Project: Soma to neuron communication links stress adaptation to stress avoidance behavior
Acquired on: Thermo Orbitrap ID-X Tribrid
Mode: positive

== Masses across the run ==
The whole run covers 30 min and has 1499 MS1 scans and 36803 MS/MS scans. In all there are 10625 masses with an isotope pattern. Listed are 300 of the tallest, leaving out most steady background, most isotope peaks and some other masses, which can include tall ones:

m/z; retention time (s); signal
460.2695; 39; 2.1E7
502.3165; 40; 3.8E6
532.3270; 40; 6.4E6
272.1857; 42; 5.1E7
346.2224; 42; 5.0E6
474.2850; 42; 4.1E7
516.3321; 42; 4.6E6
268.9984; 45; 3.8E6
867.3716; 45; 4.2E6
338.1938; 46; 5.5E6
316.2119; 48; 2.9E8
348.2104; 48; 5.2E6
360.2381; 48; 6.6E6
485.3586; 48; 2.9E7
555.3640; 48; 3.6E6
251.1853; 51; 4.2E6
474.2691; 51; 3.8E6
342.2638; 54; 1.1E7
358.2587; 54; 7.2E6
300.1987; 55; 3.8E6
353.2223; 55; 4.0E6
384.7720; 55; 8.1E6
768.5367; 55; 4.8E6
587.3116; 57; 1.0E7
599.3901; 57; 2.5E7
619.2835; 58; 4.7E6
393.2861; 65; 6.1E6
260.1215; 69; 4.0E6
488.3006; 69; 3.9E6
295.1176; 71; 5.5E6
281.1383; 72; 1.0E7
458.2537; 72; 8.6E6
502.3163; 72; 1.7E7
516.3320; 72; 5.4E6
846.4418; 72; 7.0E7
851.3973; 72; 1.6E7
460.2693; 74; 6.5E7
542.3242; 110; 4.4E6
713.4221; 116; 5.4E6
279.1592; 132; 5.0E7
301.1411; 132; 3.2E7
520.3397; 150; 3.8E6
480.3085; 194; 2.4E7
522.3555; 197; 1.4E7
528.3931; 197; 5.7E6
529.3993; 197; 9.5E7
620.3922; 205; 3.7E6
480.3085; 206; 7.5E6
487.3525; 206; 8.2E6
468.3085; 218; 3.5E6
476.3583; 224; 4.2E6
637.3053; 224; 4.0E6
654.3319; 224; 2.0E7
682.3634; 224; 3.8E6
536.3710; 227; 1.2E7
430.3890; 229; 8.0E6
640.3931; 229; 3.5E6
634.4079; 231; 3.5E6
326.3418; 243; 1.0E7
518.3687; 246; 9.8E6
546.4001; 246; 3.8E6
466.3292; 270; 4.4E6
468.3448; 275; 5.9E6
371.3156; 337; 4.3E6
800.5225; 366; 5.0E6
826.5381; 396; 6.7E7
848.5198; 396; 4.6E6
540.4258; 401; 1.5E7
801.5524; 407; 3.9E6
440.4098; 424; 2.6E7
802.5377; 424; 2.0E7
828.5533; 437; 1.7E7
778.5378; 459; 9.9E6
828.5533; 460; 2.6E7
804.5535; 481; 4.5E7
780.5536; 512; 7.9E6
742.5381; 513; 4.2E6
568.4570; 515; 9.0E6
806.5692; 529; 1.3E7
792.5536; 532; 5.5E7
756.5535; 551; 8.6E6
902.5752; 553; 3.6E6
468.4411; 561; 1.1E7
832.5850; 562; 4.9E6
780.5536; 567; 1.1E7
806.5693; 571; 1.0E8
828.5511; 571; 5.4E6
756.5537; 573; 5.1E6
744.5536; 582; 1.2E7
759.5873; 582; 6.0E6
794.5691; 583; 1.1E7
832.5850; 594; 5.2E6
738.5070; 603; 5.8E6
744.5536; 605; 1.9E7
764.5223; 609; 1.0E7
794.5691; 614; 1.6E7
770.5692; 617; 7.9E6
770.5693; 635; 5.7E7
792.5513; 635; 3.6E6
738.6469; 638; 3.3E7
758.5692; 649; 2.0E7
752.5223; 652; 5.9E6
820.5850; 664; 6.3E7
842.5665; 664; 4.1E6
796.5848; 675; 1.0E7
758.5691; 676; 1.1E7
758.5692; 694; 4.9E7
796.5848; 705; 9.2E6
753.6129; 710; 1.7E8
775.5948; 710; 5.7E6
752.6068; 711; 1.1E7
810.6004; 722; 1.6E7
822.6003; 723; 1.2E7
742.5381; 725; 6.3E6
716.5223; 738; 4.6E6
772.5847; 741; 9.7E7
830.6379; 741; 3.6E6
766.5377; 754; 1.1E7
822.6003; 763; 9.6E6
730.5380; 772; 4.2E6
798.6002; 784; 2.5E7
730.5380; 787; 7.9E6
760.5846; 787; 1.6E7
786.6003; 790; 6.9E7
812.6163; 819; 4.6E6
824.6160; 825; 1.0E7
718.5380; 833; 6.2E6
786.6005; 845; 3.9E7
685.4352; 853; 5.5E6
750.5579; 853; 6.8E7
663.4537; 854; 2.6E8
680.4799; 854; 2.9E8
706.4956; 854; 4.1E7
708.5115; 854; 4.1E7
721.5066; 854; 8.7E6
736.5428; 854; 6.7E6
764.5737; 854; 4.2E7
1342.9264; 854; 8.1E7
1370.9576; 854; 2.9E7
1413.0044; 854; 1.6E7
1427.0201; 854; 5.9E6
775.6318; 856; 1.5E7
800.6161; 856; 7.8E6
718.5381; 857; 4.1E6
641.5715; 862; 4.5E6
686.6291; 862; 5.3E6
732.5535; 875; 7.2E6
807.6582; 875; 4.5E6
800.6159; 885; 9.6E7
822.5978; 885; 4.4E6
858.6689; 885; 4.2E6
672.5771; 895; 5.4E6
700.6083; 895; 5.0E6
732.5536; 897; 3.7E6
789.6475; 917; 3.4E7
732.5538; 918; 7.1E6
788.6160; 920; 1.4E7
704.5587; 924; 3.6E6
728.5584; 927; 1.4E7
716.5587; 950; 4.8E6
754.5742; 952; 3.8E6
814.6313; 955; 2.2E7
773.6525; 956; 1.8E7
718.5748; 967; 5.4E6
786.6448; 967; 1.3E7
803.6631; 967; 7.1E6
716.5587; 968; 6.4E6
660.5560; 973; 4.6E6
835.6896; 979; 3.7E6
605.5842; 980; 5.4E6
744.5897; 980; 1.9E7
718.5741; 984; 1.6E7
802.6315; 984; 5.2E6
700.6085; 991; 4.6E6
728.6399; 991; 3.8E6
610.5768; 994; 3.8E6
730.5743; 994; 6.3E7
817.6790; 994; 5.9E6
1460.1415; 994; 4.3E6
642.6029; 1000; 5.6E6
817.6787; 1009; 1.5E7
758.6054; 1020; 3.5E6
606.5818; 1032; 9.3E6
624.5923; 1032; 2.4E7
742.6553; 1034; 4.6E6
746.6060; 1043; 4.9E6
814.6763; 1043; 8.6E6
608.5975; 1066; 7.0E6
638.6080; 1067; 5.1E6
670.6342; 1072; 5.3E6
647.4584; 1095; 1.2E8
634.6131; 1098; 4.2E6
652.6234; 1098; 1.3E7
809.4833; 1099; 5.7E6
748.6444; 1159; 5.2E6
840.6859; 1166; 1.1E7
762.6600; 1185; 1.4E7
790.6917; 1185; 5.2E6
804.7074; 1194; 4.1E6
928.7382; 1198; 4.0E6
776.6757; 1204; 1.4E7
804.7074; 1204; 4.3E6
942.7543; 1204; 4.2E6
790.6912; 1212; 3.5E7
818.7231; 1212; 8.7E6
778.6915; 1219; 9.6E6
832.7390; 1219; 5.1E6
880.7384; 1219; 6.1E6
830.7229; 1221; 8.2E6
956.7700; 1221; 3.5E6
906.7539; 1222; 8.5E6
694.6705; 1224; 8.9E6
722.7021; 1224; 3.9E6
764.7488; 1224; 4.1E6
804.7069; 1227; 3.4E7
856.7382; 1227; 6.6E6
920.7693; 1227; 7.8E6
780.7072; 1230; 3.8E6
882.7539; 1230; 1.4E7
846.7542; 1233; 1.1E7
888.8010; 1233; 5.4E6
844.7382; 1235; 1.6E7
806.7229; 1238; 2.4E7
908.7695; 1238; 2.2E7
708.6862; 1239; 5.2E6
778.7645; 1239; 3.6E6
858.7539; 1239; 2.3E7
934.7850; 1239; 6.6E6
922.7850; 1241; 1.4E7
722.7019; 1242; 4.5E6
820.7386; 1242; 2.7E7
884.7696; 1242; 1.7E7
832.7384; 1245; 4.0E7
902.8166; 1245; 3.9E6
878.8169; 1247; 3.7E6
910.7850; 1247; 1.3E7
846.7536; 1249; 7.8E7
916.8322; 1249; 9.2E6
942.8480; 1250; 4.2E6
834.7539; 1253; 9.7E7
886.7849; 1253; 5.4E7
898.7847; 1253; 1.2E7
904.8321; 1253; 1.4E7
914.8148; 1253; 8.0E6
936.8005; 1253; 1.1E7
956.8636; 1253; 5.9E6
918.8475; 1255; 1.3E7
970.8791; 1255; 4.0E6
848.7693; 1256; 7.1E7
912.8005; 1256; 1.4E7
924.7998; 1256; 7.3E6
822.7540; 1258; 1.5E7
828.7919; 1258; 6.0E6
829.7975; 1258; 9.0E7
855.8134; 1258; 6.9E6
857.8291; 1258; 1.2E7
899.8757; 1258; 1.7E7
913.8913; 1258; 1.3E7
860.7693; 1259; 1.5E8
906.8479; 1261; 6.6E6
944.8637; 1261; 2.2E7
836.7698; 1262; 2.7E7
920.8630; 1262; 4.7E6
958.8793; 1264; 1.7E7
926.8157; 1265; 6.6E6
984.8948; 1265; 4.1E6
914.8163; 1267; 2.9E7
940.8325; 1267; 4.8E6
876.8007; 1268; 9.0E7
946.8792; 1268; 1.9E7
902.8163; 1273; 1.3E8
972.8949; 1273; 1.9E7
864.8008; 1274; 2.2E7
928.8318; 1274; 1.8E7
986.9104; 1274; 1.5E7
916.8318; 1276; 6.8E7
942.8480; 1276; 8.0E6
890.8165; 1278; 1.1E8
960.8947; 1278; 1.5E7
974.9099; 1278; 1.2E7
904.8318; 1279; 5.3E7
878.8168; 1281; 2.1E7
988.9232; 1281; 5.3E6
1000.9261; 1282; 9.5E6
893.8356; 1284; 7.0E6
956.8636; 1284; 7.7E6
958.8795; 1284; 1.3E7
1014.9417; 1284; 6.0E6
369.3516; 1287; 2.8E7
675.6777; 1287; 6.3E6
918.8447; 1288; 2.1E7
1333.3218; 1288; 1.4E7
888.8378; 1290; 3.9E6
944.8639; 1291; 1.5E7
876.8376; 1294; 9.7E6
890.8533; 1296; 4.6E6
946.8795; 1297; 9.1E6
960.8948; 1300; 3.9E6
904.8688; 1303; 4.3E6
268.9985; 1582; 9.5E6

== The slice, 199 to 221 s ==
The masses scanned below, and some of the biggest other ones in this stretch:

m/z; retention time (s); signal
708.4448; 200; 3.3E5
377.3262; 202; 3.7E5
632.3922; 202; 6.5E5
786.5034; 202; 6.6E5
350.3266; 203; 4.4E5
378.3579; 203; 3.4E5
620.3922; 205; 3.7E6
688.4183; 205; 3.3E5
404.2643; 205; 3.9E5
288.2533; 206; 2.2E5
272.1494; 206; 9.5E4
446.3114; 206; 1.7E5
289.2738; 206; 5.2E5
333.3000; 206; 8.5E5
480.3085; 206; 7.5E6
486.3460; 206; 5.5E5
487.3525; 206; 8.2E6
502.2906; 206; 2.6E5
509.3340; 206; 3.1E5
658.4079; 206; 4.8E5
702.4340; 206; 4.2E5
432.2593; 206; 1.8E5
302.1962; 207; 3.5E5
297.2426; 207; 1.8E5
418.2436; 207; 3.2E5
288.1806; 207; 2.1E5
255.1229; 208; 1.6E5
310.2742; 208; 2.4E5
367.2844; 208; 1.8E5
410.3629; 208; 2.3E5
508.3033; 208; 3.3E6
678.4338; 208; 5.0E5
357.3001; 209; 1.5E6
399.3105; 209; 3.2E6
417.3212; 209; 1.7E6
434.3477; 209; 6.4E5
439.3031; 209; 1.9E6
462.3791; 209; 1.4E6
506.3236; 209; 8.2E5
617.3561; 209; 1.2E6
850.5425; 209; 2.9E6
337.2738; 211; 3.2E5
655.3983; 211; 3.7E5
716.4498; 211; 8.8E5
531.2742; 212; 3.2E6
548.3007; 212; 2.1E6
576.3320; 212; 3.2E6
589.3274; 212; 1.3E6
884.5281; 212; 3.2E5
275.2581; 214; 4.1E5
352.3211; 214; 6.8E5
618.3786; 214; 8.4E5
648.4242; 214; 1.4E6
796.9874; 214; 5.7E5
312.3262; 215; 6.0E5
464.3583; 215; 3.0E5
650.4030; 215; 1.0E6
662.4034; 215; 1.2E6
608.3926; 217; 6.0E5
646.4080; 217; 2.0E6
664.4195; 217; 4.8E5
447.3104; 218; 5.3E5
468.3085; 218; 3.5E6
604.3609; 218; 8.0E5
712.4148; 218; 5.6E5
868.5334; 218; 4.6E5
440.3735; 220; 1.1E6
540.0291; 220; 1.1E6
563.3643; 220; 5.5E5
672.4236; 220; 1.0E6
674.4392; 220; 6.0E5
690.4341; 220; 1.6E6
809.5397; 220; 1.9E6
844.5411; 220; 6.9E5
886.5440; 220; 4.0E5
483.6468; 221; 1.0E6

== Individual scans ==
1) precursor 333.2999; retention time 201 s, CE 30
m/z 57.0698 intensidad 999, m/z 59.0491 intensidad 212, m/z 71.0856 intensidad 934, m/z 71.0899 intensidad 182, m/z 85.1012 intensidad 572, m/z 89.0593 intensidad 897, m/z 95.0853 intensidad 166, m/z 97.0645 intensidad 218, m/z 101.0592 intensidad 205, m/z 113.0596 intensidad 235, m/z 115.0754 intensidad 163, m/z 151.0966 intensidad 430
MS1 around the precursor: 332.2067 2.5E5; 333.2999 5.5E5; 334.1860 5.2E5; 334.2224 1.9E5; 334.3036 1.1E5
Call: The ion is C19H41O4+. Class: Organooxygen compounds.
Peaks: 57.0698 C4H9+; 59.0491 C3H7O+; 71.0856 C5H11+; 85.1012 C6H13+; 95.0853 C7H11+; 97.0645 C6H9O+; 101.0592 C5H9O2+; 113.0596 C6H9O2+; 115.0754 C6H11O2+; 151.0966 C6H15O4+

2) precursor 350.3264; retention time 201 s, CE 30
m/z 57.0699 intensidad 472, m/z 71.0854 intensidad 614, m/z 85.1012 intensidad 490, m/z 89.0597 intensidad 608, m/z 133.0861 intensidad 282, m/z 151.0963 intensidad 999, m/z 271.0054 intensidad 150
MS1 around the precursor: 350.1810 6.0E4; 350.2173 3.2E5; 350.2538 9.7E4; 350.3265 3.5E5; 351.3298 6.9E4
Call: [M+NH4]+ of C19H40O4; a weak lead is 2-[2-(2-tridecoxyethoxy)ethoxy]ethanol, CCCCCCCCCCCCCOCCOCCOCCO or something close to it. Class: Organooxygen compounds. The spectrum may be mixed.
Peaks: 57.0699 C4H9+; 71.0854 C5H11+; 85.1012 C6H13+; 151.0963 C6H15O4+

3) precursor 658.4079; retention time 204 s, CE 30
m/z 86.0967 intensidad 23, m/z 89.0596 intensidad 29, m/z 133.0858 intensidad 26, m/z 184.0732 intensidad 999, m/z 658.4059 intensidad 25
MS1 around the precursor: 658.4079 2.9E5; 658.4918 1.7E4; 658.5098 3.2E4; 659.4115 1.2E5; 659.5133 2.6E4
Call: Tentatively the lipid PS O-28:4 (C34H60NO9P, [M+H]+).
Peaks: 184.0732 C5H15NO4P+; 658.4059 precursor

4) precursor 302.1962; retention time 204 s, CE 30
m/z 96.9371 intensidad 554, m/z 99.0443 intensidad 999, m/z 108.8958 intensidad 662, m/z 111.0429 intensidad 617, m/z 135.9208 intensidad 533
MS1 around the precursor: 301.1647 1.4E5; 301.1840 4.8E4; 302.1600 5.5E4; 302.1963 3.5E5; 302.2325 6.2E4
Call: The ion is C15H28NO5+. Much of the strong signal is not assigned to this ion.

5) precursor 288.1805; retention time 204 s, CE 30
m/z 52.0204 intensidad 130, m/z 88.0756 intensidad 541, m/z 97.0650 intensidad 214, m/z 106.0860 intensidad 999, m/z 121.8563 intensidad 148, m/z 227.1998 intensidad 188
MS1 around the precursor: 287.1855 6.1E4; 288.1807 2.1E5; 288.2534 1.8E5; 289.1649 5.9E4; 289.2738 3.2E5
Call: The ion is C14H26NO5+. A better scan would help confirm this. The spectrum may be mixed.
Peaks: 88.0756 C4H10NO+; 97.0650 C6H9O+; 106.0860 C4H12NO2+

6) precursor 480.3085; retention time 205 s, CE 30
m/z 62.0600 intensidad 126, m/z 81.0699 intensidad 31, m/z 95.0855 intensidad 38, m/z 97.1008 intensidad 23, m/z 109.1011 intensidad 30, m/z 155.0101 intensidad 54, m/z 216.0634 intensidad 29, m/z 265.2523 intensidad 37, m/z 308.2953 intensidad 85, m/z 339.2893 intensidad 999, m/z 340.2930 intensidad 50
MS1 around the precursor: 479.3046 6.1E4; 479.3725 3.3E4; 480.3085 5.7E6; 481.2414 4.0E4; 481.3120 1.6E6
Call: Lipid: LPE 18:1 (C23H46NO7P, [M+H]+).
Peaks: 62.0600 C2H8NO+; 155.0101 C3H8O5P+; 339.2893 C21H39O3+

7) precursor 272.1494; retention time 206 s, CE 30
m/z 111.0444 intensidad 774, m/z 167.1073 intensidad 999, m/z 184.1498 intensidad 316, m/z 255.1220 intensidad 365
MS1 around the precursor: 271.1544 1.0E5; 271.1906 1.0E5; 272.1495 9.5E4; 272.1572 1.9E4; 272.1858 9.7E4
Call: The ion is C13H22NO5+. A better scan would help confirm this. The spectrum may be mixed.
Peaks: 111.0444 C6H7O2+; 167.1073 C10H15O2+; 255.1220 C13H19O5+

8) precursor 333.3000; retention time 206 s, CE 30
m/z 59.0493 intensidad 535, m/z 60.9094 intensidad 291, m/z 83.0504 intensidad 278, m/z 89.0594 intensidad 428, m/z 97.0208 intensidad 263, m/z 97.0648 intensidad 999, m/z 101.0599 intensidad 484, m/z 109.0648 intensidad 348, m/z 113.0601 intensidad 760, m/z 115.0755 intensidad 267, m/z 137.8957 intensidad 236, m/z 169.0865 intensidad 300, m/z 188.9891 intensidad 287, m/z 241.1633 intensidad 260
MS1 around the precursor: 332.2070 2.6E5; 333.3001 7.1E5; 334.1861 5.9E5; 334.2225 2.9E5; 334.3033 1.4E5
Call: Appears at about the same time as scan 2, and together they fit one molecule, C19H40O4, as [M+NH4]+ there and [M+H]+ here. That would make the ion C19H41O4+.
Peaks: 59.0493 C3H7O+; 97.0648 C6H9O+; 101.0599 C5H9O2+; 109.0648 C7H9O+; 113.0601 C6H9O2+; 115.0755 C6H11O2+
Candidates for C19H40O4 [M+H]+, with the chance of each: 29% 2-[2-(2-tridecoxyethoxy)ethoxy]ethanol, CCCCCCCCCCCCCOCCOCCOCCO; 71% something else

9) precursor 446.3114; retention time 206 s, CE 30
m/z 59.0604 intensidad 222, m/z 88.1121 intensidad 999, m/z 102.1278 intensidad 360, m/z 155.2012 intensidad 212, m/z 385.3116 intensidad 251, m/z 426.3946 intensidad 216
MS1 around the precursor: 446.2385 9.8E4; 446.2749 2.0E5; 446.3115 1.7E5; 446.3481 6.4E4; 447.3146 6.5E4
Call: Low-mass fragments fit 102.1278 C6H16N+, 88.1121 C5H14N+, 59.0604 C2H7N2+. The spectrum may be mixed.

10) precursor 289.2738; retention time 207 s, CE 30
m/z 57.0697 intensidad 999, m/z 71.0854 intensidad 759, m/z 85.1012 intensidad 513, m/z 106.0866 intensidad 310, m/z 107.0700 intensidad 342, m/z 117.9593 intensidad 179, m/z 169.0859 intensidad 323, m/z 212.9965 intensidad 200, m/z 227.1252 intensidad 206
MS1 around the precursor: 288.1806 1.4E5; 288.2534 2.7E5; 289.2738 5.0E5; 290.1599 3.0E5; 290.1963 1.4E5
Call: C17H37O3+; most likely C17H36O3 as [M+H]+. No structure assigned.
Peaks: 57.0697 C4H9+; 71.0854 C5H11+; 85.1012 C6H13+; 107.0700 C4H11O3+
Candidates for C17H36O3 [M+H]+, with the chance of each: 28% 2-(2-tridecoxyethoxy)ethanol, CCCCCCCCCCCCCOCCOCCO; 6% 2-[2-(11-methyldodecoxy)ethoxy]ethanol, CC(C)CCCCCCCCCCOCCOCCO; 3% CCC(C)CCCCCCCCCOCCOCCO (in silico); 63% something else

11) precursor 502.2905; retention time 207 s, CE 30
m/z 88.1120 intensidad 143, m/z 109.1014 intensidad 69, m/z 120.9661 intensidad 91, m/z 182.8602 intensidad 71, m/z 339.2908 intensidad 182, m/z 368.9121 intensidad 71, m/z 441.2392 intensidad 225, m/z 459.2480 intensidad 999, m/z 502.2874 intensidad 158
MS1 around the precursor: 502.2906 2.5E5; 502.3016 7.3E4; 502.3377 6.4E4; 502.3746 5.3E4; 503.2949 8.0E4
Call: Elutes with scan 6, and together they fit one molecule, C23H46NO7P, as [M+H]+ there and [M+Na]+ here. The ion is then C23H46NNaO7P+.
Peaks: 88.1120 C5H14N+; 109.1014 C8H13+; 459.2480 C21H41NaO7P+; 502.2874 precursor

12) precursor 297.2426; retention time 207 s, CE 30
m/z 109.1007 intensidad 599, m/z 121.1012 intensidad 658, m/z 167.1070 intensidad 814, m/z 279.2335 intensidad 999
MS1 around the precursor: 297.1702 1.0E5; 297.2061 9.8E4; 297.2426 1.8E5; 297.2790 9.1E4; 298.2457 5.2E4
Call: The ion is C18H33O3+. May be an in-source fragment. The spectrum may be mixed.
Peaks: 109.1007 C8H13+; 121.1012 C9H13+; 167.1070 C10H15O2+

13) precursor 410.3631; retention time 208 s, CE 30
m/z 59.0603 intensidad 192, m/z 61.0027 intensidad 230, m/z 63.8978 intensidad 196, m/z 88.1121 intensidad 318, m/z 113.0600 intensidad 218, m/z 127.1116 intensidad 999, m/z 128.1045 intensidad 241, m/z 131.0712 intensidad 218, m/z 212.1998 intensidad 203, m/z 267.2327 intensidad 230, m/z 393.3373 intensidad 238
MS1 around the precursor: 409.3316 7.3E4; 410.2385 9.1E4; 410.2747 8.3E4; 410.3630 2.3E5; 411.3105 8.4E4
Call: Tentative composition C25H48NO3+. The spectrum may be mixed.
Peaks: 88.1121 C5H14N+; 113.0600 C6H9O2+; 127.1116 C8H15O+; 212.1998 C13H26NO+

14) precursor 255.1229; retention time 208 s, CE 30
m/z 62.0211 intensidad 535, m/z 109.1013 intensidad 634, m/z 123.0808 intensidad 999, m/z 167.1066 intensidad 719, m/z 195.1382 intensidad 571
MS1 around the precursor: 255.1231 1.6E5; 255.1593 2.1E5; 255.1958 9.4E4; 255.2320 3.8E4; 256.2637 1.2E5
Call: Tentative composition C13H19O5+. A better scan would help confirm this. The spectrum may be mixed.
Peaks: 109.1013 C8H13+; 123.0808 C8H11O+; 167.1066 C10H15O2+

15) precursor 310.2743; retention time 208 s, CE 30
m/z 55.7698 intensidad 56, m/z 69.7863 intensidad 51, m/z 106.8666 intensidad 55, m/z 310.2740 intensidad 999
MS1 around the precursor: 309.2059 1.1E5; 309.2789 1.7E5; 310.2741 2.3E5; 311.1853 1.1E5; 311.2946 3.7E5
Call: The ion is C19H36NO2+. A better scan would help confirm this.

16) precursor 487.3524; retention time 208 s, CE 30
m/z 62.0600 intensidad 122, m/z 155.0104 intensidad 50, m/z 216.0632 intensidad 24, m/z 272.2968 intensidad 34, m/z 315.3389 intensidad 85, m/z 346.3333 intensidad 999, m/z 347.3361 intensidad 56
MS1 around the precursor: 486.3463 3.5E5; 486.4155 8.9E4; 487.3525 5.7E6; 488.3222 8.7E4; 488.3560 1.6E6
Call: Low-mass fragments fit 62.0600 C2H8NO+. Formula candidates: C29H47N2O4+, score 0.84. The first would be C29H46N2O4 as [M+H]+.

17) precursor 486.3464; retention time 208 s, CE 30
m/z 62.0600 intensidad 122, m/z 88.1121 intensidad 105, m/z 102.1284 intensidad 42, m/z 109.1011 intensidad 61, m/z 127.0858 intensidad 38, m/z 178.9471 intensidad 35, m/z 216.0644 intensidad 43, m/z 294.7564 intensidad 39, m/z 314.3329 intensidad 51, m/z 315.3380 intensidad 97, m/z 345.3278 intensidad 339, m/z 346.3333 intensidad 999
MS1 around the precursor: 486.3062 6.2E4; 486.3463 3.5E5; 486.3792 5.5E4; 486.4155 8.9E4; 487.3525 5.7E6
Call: Precursor loses C2H8NO4P to 345.3278. Low-mass fragments fit 109.1011 C8H13+, 88.1121 C5H14N+, 62.0600 C2H8NO+.

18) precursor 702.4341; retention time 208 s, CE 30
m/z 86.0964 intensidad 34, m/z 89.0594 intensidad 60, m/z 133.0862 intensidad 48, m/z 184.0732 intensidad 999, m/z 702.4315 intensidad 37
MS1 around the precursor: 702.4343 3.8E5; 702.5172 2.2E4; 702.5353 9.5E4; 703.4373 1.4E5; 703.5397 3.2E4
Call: Tentatively the lipid PS 30:3 (C36H64NO10P, [M+H]+).
Peaks: 184.0732 C5H15NO4P+; 702.4315 precursor

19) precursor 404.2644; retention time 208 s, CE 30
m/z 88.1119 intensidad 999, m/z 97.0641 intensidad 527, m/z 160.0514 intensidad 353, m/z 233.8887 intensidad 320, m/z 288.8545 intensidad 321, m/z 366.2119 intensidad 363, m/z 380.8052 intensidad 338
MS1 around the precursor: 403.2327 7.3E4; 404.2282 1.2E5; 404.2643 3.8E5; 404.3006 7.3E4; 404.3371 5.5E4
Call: Tentative composition C20H38NO7+. A better scan would help confirm this.
Peaks: 88.1119 C5H14N+; 97.0641 C6H9O+; 160.0514 C10H8O2+•

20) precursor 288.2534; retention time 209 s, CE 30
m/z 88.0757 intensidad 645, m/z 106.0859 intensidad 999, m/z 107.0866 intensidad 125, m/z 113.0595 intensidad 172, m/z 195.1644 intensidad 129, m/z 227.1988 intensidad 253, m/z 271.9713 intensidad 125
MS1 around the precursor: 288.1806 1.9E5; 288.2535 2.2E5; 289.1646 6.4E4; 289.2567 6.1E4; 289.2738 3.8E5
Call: Lauryl diethanolamide, CCCCCCCCCCCC(=O)N(CCO)CCO or a close isomer (C16H33NO3, [M+H]+).
Peaks: 88.0757 C4H10NO+; 106.0859 C4H12NO2+; 113.0595 C6H9O2+
Candidates for C16H33NO3 [M+H]+, with the chance of each: 16% Lauryl diethanolamide, CCCCCCCCCCCC(=O)N(CCO)CCO; 84% something else

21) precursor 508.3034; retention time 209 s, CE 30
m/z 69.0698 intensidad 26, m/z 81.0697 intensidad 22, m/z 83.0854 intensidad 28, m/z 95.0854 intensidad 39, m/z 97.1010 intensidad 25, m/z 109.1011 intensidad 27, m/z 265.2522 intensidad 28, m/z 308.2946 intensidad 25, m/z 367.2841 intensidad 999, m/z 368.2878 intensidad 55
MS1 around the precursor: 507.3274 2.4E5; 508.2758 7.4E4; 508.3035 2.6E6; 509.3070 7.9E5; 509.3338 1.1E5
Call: The ion is C24H47NO8P+. Class: Glycerophospholipids.
Peaks: 367.2841 C22H39O4+

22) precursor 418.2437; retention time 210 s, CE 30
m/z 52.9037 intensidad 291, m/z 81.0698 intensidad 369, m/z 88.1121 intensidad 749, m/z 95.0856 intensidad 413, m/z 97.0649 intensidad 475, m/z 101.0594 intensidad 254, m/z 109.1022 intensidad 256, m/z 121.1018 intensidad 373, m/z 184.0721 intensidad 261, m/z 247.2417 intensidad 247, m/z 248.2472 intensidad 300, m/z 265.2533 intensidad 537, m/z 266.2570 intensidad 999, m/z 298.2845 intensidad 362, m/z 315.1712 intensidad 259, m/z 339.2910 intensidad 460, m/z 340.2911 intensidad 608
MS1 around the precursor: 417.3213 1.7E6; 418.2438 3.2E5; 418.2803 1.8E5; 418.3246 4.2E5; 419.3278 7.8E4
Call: Low-mass fragments fit 101.0594 C5H9O2+, 97.0649 C6H9O+, 95.0856 C7H11+, 88.1121 C5H14N+, 81.0698 C6H9+. The spectrum may be mixed.

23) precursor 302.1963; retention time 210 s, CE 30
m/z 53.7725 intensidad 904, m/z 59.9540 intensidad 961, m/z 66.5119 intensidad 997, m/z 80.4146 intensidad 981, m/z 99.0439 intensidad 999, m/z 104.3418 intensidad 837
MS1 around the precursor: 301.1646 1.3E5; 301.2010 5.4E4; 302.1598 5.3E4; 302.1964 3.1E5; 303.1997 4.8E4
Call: The ion is C15H28NO5+. A better scan would help confirm this. Much of the strong signal is not assigned to this ion.

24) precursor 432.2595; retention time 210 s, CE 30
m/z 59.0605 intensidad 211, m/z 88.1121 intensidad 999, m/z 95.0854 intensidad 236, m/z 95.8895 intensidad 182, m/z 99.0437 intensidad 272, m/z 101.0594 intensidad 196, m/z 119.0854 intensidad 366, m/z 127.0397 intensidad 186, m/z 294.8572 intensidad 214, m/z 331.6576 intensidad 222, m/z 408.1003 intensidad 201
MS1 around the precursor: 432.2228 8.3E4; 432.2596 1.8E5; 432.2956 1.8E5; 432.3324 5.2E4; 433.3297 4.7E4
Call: Formula candidates: C21H38NO8+, score 0.54. Assuming C21H38NO8+: peaks explained: 127.0397 C6H7O3+, 119.0854 C9H11+, 101.0594 C5H9O2+, 99.0437 C5H7O2+, 95.0854 C7H11+. The spectrum may be mixed.

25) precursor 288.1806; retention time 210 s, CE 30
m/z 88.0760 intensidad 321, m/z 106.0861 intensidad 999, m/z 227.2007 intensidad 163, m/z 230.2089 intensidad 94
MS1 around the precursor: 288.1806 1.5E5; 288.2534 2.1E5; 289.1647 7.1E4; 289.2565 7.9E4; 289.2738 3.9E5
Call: The ion is C14H26NO5+. A better scan would help confirm this. The spectrum may be mixed.
Peaks: 88.0760 C4H10NO+; 106.0861 C4H12NO2+

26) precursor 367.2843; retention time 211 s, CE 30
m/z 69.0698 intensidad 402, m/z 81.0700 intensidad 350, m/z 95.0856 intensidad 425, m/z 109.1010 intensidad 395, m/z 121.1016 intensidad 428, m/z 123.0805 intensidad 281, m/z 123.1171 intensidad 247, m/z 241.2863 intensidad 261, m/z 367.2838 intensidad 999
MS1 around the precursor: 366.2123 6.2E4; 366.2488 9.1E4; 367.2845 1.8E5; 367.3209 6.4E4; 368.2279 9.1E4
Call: Appears at about the same time as scan 21, whose fragments include this mass, so it may be a piece formed before the scan. Going by this scan only: The ion is C22H39O4+.
Peaks: 69.0698 C5H9+; 81.0700 C6H9+; 95.0856 C7H11+; 109.1010 C8H13+; 121.1016 C9H13+; 123.0805 C8H11O+; 123.1171 C9H15+; 367.2838 precursor
Candidates for C22H38O4 [M+H]+, with the chance of each: 29% Plakortide N, CCC=CC(CC)CC(=CC1(CC)CC(CC)C(CC(=O)O)OO1)CC; 7% plakortide H, CCC=CC(CC)CC(C)=CC1(CC)CC(CC)C(CC(=O)OC)OO1; 3% CCCC1OC(=O)C(C)=CC(C)C(C)C(C)CCC(=O)C(C)C(O)C1C; 61% something else

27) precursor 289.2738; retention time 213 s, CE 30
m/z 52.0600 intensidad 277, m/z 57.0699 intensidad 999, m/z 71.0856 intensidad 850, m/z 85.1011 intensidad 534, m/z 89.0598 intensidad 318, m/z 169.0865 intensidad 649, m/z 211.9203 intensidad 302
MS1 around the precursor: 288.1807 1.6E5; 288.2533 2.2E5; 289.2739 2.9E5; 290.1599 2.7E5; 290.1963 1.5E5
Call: C17H37O3+; most likely C17H36O3 as [M+H]+. No structure assigned.
Peaks: 57.0699 C4H9+; 71.0856 C5H11+; 85.1011 C6H13+

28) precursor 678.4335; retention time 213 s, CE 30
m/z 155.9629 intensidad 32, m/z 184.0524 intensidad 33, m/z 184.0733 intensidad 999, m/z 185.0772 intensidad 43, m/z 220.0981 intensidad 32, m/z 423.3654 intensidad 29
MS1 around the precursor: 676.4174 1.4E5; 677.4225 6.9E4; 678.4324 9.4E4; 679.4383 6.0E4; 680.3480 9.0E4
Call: Tentative composition C34H65NO10P+. Another ion of the same compound would help confirm this.
Peaks: 184.0733 C5H15NO4P+

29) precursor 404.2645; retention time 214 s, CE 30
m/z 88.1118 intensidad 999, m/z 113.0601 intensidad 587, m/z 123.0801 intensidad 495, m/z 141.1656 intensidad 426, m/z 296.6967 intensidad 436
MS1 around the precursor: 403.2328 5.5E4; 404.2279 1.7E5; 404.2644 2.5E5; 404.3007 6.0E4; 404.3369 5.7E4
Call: Tentative composition C20H38NO7+. A better scan would help confirm this. The spectrum may be mixed.
Peaks: 88.1118 C5H14N+; 113.0601 C6H9O2+; 123.0801 C8H11O+

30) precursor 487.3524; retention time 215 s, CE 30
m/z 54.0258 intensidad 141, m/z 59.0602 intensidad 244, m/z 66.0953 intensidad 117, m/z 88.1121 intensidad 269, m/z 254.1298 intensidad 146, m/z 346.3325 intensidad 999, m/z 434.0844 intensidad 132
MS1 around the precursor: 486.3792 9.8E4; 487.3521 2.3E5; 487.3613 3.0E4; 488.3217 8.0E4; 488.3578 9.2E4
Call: Precursor loses C2H8NO4P to 346.3325. Low-mass fragments fit 88.1121 C5H14N+, 59.0602 C2H7N2+.

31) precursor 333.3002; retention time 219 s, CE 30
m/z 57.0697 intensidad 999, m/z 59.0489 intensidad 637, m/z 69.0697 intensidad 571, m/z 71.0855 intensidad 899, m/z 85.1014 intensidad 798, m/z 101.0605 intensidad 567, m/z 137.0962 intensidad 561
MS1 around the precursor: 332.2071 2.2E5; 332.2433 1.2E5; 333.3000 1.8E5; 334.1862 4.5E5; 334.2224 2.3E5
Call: This mass peaks at the same time as that of scan 2, and together they fit one molecule, C19H40O4, as [M+NH4]+ there and [M+H]+ here. That would make the ion C19H41O4+.
Peaks: 57.0697 C4H9+; 59.0489 C3H7O+; 69.0697 C5H9+; 71.0855 C5H11+; 85.1014 C6H13+; 101.0605 C5H9O2+; 137.0962 C9H13O+

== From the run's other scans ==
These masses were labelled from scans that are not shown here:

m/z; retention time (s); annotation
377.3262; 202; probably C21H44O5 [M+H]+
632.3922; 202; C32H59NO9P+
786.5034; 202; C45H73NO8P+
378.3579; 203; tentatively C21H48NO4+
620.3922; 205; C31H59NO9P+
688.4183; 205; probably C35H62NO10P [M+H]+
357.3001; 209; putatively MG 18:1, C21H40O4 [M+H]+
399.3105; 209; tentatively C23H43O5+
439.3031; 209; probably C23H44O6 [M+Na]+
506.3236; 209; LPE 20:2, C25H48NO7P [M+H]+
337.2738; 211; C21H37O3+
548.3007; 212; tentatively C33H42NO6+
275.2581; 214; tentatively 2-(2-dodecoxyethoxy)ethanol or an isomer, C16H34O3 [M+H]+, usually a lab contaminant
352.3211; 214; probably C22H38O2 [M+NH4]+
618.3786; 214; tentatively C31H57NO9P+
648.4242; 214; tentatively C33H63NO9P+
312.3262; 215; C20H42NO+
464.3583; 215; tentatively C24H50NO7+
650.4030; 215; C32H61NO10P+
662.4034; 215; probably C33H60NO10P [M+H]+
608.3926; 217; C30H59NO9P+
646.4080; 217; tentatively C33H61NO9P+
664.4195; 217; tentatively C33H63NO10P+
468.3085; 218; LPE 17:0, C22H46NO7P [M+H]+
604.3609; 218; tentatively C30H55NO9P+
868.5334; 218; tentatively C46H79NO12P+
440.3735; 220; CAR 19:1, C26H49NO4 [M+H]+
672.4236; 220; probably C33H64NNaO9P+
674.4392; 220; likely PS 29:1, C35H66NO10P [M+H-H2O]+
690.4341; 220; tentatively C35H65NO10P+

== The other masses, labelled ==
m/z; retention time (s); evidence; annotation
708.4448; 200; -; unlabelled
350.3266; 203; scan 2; tentatively 2-[2-(2-tridecoxyethoxy)ethoxy]ethanol or an isomer, C19H40O4 [M+NH4]+ (the spectrum may be mixed), usually a lab contaminant
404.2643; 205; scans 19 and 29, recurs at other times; tentatively C20H38NO7+ (perhaps background, or a peak's tail)
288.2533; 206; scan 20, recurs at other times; Lauryl diethanolamide or an isomer, C16H33NO3 [M+H]+, usually a lab contaminant (perhaps background, or a peak's tail)
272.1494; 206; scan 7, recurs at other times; probably C13H22NO5+ (the spectrum may be mixed) (perhaps background, or a peak's tail)
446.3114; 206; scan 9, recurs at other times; unlabelled (perhaps background, or a peak's tail)
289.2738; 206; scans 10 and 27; probably C17H36O3 [M+H]+
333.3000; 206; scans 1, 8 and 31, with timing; probably [M+H]+ of the molecule that gives 350.3266 (tentatively 2-[2-(2-tridecoxyethoxy)ethoxy]ethanol or an isomer), usually a lab contaminant
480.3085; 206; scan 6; LPE 18:1, C23H46NO7P [M+H]+
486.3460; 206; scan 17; unlabelled
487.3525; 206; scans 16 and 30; unlabelled
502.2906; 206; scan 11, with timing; probably [M+Na]+ of the molecule that gives 480.3085 (LPE 18:1)
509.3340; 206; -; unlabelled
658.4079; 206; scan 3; tentatively PS O-28:4, C34H60NO9P [M+H]+
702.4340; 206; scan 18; tentatively PS 30:3, C36H64NO10P [M+H]+
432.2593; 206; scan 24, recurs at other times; unlabelled (perhaps background, or a peak's tail)
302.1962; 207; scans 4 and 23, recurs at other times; probably C15H28NO5+ (the spectrum may be mixed) (perhaps background, or a peak's tail)
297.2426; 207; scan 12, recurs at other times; C18H33O3+ (the spectrum may be mixed) (perhaps background, or a peak's tail)
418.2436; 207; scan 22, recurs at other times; unlabelled (perhaps background, or a peak's tail)
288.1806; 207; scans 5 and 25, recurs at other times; probably C14H26NO5+ (the spectrum may be mixed) (perhaps background, or a peak's tail)
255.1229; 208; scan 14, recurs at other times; tentatively C13H19O5+ (the spectrum may be mixed) (perhaps background, or a peak's tail)
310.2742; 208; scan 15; probably C19H36NO2+
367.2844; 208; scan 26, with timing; C22H39O4+, probably an in-source fragment of the molecule that gives 508.3033 (C24H47NO8P+)
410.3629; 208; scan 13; tentatively C25H48NO3+ (the spectrum may be mixed)
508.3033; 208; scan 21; C24H47NO8P+
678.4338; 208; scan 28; tentatively C34H65NO10P+
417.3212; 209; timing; probably [M+H]+ of the molecule that gives 439.3031 (C23H44O6)
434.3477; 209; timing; probably [M+NH4]+ of the molecule that gives 439.3031 (C23H44O6)
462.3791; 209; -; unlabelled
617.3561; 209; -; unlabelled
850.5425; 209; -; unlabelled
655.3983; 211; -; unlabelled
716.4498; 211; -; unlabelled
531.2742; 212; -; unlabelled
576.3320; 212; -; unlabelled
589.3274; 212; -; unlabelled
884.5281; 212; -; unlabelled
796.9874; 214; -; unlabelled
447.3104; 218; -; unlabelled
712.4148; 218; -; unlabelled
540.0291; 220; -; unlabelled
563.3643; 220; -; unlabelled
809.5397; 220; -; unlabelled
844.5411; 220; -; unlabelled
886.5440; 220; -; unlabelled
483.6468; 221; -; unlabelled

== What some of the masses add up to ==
- At 203 s, 2 masses probably come from one molecule, tentatively 2-[2-(2-tridecoxyethoxy)ethoxy]ethanol or an isomer (C19H40O4), usually a lab contaminant: 350.3266 [M+NH4]+ and 333.3000 [M+H]+.
- At 206 s, 2 masses probably come from one molecule, LPE 18:1 (C23H46NO7P): 480.3085 [M+H]+ and 502.2906 [M+Na]+.
- At 209 s, 3 masses probably come from one molecule, C23H44O6: 439.3031 [M+Na]+, 417.3212 [M+H]+ and 434.3477 [M+NH4]+.